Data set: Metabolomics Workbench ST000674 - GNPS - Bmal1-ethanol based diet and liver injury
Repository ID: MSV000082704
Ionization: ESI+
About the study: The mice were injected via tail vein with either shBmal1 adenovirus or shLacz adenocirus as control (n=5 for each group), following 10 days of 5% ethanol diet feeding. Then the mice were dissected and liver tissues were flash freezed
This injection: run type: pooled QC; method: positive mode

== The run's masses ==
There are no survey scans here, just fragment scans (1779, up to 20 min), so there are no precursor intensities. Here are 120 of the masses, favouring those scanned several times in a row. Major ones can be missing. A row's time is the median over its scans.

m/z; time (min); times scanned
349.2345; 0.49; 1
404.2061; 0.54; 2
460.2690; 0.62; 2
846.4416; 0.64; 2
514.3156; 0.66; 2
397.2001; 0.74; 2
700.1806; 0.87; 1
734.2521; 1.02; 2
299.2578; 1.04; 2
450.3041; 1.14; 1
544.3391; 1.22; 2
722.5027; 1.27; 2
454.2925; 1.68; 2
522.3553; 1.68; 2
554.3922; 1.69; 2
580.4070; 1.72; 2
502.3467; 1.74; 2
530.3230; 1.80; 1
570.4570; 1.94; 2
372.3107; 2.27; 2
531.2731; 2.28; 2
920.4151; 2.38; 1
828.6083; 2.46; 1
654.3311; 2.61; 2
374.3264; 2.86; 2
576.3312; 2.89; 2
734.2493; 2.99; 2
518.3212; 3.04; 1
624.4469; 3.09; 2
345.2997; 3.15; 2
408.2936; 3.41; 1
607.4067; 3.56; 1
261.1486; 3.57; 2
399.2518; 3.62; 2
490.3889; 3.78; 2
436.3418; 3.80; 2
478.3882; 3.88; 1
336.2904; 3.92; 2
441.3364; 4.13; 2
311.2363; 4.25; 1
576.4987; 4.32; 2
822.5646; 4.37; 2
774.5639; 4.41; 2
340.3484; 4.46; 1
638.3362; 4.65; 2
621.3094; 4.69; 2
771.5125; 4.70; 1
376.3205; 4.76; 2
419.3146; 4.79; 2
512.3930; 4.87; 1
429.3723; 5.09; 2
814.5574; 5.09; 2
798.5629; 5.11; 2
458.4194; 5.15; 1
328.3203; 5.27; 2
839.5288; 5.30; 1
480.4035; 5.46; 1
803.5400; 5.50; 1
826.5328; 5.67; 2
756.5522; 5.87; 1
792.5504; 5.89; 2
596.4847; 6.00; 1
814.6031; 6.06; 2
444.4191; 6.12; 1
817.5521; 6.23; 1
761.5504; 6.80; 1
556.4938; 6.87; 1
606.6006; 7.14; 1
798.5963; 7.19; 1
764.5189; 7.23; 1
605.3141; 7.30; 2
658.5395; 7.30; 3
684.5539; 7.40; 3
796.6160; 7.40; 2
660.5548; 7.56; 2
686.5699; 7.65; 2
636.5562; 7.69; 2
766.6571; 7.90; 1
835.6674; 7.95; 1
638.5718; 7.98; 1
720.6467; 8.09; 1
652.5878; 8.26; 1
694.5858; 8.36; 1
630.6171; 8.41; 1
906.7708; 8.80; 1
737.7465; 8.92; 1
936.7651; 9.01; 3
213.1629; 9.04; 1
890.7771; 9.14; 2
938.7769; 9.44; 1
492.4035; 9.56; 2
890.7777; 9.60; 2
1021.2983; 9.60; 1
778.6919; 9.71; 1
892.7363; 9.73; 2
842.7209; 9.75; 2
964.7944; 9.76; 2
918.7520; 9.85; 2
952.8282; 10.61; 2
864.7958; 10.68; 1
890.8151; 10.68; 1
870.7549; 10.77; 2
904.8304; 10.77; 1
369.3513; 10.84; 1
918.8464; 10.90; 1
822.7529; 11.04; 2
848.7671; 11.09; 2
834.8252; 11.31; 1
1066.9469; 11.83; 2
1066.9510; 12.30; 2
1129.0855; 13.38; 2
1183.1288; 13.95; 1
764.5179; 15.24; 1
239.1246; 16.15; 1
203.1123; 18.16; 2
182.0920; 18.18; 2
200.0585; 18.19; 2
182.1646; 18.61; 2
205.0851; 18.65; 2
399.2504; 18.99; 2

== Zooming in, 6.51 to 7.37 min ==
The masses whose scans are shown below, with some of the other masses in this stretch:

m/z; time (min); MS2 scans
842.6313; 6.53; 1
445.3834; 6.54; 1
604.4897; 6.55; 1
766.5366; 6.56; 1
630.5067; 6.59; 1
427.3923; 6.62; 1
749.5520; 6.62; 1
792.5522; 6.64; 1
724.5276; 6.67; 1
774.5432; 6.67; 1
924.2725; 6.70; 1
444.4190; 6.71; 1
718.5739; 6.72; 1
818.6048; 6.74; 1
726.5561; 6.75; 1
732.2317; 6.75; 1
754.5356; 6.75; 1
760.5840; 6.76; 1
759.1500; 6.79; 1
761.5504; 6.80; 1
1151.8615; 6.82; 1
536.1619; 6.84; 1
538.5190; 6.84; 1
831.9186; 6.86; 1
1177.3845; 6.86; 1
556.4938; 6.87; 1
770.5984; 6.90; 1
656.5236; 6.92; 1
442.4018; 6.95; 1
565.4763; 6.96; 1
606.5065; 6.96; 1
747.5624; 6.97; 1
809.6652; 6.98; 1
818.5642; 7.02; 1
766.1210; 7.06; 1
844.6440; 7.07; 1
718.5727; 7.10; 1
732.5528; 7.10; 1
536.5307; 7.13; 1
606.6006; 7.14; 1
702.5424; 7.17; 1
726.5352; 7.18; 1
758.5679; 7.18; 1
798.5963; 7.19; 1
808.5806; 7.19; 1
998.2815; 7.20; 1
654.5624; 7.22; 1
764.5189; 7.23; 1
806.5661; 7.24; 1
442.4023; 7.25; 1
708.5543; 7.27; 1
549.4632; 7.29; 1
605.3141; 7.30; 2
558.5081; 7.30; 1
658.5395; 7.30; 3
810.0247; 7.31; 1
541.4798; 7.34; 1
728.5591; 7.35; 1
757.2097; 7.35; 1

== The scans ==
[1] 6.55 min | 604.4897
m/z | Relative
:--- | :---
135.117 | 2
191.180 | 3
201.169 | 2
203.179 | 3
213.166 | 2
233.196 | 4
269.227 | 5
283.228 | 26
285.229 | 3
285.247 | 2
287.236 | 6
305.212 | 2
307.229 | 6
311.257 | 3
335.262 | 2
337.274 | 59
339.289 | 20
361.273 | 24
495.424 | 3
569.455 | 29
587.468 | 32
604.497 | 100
diacylglycerol; DG 34:5; C37H62O5; [M+NH4]+.
Assigned peaks: 604.497: C37H66NO5+ precursor | 587.468: C37H63O5+ (NH3 lost) | 569.455: C37H61O4+ (H2O + NH3 lost) | 495.424: C34H55O2+ | 361.273: C23H37O3+ | 339.289: C21H39O3+ | 337.274: C21H37O3+ | 311.257: C19H35O3+ | 307.229: C19H31O3+ | 305.212: C19H29O3+ | 283.228: C17H31O3+ | 269.227: C20H29+ | 203.179: C15H23+ | 191.180: C14H23+

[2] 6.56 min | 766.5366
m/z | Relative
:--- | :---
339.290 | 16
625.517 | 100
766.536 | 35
Fragments are those of a phosphatidylethanolamine. Mass fits PE 38:5, C43H76NO8P, as [M+H]+. Only the total of carbons and double bonds is known.
Assigned peaks: 766.536: C43H77NO8P+ precursor | 339.290: C21H39O3+

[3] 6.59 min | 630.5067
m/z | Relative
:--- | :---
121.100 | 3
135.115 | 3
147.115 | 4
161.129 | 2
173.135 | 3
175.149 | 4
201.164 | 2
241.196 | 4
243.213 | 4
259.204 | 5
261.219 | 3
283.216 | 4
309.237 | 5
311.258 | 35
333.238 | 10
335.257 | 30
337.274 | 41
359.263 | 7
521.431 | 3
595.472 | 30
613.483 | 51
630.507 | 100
Lipid: DG 36:6 (C39H64O5, [M+NH4]+).
Assigned peaks: 630.507: C39H68NO5+ precursor | 613.483: C39H65O5+ (NH3 lost) | 595.472: C39H63O4+ (H2O + NH3 lost) | 337.274: C21H37O3+ | 335.257: C21H35O3+ | 311.258: C19H35O3+ | 241.196: C18H25+ | 201.164: C15H21+ | 175.149: C13H19+

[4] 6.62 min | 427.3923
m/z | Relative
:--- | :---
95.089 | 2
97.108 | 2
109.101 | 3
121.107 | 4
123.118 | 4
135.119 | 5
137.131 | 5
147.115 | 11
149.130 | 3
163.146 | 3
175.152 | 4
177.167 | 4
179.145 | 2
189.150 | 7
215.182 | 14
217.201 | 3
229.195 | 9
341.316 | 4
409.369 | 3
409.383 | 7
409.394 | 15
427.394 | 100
Likely formula C30H50O ([M+H]+, ion C30H51O+).

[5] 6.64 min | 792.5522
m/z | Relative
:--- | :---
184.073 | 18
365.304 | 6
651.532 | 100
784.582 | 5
Composition C45H79NO8P+; not identified further.

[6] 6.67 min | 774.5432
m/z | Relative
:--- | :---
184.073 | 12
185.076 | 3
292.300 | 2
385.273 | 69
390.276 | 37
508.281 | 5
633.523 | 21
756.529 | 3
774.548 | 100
Composition C45H77NO7P+; not identified further. Class: Glycerophospholipids.
Assigned peaks: 774.548: C45H77NO7P+ precursor | 508.281: C27H43NO6P+ | 390.276: C20H41NO4P+ | 184.073: C5H15NO4P+

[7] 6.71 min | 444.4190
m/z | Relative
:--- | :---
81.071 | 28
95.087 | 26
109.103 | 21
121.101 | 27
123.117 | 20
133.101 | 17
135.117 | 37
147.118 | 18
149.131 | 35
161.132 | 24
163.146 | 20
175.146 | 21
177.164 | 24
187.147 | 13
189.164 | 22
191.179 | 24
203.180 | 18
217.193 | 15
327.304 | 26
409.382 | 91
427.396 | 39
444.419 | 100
Likely formula C30H50O ([M+NH4]+, ion C30H54NO+). Class: Prenol lipids.
Assigned peaks: 444.419: C30H54NO+ precursor | 427.396: C30H51O+ (NH3 lost) | 409.382: C30H49+ (H2O + NH3 lost) | 327.304: C24H39+ (C6H15NO lost) | 203.180: C15H23+ | 191.179: C14H23+ | 189.164: C14H21+ | 177.164: C13H21+ | 161.132: C12H17+ | 147.118: C11H15+ | 135.117: C10H15+ | 133.101: C10H13+ | 123.117: C9H15+ | 121.101: C9H13+ | 81.071: C6H9+

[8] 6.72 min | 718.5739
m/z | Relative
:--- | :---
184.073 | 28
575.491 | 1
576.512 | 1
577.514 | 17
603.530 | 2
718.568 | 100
Lipid: PC O-32:1 (C40H80NO7P, [M+H]+).
Assigned peaks: 718.568: C40H81NO7P+ precursor | 184.073: C5H15NO4P+

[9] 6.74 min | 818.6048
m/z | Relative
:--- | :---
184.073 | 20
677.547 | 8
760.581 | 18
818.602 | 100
A weak lead: PC O-40:7, C48H84NO7P, [M+H]+.
Assigned peaks: 818.602: C48H85NO7P+ precursor | 760.581: C46H81O6P+• | 184.073: C5H15NO4P+

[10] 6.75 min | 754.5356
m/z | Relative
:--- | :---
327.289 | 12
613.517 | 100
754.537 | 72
Composition C42H77NO8P+; not identified further. Class: Glycerophospholipids.
Assigned peaks: 754.537: C42H77NO8P+ precursor | 613.517: C40H69O4+ (C2H8NO4P lost) | 327.289: C20H39O3+

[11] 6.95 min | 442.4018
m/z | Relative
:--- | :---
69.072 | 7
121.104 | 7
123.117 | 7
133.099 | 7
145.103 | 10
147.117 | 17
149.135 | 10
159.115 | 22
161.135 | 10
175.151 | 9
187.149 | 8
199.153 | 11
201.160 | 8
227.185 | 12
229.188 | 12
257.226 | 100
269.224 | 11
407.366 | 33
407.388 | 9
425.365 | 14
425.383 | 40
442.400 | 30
Mass differences fit H2O + NH3 to 407.366. Low-mass fragments fit 147.117 C11H15+, 123.117 C9H15+.

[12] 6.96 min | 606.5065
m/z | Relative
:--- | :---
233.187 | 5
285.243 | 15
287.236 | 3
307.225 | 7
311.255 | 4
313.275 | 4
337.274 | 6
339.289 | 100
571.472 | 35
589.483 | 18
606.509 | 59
Fragments are those of a diacylglycerol. Mass fits DG 16:3_18:1, C37H64O5, as [M+NH4]+. Chain lengths come from the fragments; sn-positions and double-bond positions are open.
Assigned peaks: 606.509: C37H68NO5+ precursor | 589.483: C37H65O5+ (NH3 lost) | 571.472: C37H63O4+ (H2O + NH3 lost) | 339.289: C21H39O3+ | 337.274: C21H37O3+ | 285.243: C17H33O3+

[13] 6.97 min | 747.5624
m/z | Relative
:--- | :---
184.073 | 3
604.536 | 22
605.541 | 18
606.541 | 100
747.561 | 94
Ranked ion formulas (unconfirmed): C40H80N2O8P+ 0.16.

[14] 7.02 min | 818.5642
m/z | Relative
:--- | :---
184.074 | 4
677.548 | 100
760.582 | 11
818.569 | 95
Composition C47H81NO8P+; not identified further.

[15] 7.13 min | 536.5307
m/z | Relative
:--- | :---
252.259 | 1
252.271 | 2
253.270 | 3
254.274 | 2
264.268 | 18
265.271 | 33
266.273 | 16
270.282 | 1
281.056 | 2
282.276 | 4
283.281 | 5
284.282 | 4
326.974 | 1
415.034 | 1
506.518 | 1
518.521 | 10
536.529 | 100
Best ion formula, uncertain: C35H68NO2+. The selected precursor is its M+2 isotope peak.

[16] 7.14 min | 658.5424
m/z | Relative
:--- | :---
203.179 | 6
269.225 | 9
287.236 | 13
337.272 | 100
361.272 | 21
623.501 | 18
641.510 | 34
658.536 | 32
Lipid: DG 18:2_20:4 (C41H68O5, [M+NH4]+).
Assigned peaks: 658.536: C41H72NO5+ precursor | 623.501: C41H67O4+ (H2O + NH3 lost) | 361.272: C23H37O3+ | 287.236: C20H31O+ | 269.225: C20H29+ | 203.179: C15H23+

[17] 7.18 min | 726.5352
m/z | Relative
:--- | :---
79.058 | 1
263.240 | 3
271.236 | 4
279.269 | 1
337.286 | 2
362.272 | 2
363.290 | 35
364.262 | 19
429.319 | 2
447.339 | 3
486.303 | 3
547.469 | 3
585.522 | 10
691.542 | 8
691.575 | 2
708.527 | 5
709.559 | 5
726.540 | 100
Mass differences fit H2O to 708.527, C2H8NO4P to 585.522.

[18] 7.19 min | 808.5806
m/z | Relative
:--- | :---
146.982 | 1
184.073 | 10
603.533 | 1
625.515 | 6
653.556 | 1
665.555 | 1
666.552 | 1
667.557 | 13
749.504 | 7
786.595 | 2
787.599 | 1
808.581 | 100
Best ion formula, uncertain: C46H83NO8P+. Class: Glycerophospholipids.
Assigned peaks: 808.581: C46H83NO8P+ precursor | 665.555: C44H73O4+ | 603.533: C39H71O4+ | 184.073: C5H15NO4P+

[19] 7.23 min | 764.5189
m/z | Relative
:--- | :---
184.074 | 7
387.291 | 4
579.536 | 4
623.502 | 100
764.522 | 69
Composition C43H75NO8P+; not identified further.

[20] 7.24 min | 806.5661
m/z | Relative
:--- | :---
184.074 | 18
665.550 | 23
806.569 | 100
Composition C46H81NO8P+; not identified further.

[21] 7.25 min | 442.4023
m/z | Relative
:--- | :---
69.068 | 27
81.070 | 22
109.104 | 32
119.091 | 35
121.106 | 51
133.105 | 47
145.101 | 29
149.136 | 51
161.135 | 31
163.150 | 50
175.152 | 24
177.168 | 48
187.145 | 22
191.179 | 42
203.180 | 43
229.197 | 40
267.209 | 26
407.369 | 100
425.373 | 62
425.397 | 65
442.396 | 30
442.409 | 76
Best ion formula, uncertain: C30H52NO+.

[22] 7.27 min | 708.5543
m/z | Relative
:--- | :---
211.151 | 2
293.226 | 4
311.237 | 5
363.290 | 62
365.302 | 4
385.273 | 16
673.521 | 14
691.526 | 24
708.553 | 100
Level 3: DG 20:3_22:6 | C45H70O5 | [M+NH4]+.
Assigned peaks: 708.553: C45H74NO5+ precursor | 673.521: C45H69O4+ (H2O + NH3 lost) | 385.273: C25H37O3+ | 363.290: C23H39O3+ | 311.237: C22H31O+ | 293.226: C22H29+

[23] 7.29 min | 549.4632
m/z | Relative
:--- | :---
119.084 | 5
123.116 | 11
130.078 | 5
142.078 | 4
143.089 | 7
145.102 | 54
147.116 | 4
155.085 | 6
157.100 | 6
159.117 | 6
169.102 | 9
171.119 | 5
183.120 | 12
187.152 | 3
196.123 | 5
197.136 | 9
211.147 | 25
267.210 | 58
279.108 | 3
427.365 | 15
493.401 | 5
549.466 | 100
Low-mass fragments fit 169.102 C13H13+, 159.117 C12H15+, 145.102 C11H13+, 123.116 C9H15+.

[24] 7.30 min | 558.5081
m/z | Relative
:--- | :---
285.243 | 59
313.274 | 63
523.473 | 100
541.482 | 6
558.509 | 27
The fragments point to diacylglycerol: DG 14:0_16:0, C33H64O5, [M+NH4]+.
Assigned peaks: 558.509: C33H68NO5+ precursor | 541.482: C33H65O5+ (NH3 lost) | 523.473: C33H63O4+ (H2O + NH3 lost) | 313.274: C19H37O3+ | 285.243: C17H33O3+

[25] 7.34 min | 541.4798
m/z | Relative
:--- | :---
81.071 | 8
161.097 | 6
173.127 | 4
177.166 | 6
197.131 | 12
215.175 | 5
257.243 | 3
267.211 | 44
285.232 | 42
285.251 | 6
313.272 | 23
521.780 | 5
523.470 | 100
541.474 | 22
Appears at about the same time as scan 24, and together they fit one molecule, C33H64O5, as [M+NH4]+ there and [M+H]+ here. That would make the ion C33H65O5+.

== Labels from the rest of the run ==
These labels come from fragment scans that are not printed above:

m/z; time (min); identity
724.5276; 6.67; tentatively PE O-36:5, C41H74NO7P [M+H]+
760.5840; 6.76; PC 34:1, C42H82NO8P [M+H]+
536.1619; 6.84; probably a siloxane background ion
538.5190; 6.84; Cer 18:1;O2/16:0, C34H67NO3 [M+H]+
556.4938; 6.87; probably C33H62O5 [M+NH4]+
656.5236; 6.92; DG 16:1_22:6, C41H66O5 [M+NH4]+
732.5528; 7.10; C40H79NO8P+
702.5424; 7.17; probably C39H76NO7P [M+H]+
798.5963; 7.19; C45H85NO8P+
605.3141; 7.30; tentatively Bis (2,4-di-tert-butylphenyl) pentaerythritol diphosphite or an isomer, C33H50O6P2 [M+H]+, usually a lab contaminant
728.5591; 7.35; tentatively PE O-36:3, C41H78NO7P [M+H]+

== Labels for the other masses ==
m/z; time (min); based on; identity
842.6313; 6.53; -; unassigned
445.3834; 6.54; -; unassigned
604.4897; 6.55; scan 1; DG 34:5, C37H62O5 [M+NH4]+
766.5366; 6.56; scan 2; PE 38:5, C43H76NO8P [M+H]+
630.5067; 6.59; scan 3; DG 36:6, C39H64O5 [M+NH4]+
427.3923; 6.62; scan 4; probably C30H50O [M+H]+
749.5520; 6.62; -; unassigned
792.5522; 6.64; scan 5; probably C45H79NO8P+
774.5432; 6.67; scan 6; C45H77NO7P+
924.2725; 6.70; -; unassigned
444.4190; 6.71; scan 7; probably C30H50O [M+NH4]+
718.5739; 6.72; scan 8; PC O-32:1, C40H80NO7P [M+H]+
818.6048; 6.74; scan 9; tentatively PC O-40:7, C48H84NO7P [M+H]+
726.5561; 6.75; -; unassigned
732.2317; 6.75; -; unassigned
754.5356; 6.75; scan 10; C42H77NO8P+
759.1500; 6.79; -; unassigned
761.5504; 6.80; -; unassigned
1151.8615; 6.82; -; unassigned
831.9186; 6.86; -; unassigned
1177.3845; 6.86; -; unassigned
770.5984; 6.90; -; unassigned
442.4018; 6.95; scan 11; unassigned
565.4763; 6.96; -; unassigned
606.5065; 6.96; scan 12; DG 16:3_18:1, C37H64O5 [M+NH4]+
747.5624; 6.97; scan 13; unassigned
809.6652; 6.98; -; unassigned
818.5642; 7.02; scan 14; probably C47H81NO8P+
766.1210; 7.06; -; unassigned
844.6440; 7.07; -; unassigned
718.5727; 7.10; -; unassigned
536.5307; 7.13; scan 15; perhaps an isotope peak of C35H68NO2+
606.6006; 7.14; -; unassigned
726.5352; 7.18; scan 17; unassigned
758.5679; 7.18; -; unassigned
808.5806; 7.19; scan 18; tentatively C46H83NO8P+
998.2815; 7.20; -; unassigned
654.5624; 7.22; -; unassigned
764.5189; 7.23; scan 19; probably C43H75NO8P+
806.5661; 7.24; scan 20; probably C46H81NO8P+
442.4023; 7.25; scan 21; tentatively C30H52NO+
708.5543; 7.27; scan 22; DG 20:3_22:6, C45H70O5 [M+NH4]+
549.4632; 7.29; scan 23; unassigned
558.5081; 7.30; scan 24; DG 14:0_16:0, C33H64O5 [M+NH4]+
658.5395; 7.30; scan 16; DG 18:2_20:4, C41H68O5 [M+NH4]+
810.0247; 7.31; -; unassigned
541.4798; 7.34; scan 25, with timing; probably [M+H]+ of the molecule that gives 558.5081 (DG 14:0_16:0)
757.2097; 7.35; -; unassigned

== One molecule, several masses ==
- At 7.30 min, 2 masses probably come from one molecule, DG 14:0_16:0 (C33H64O5): 558.5081 [M+NH4]+ and 541.4798 [M+H]+.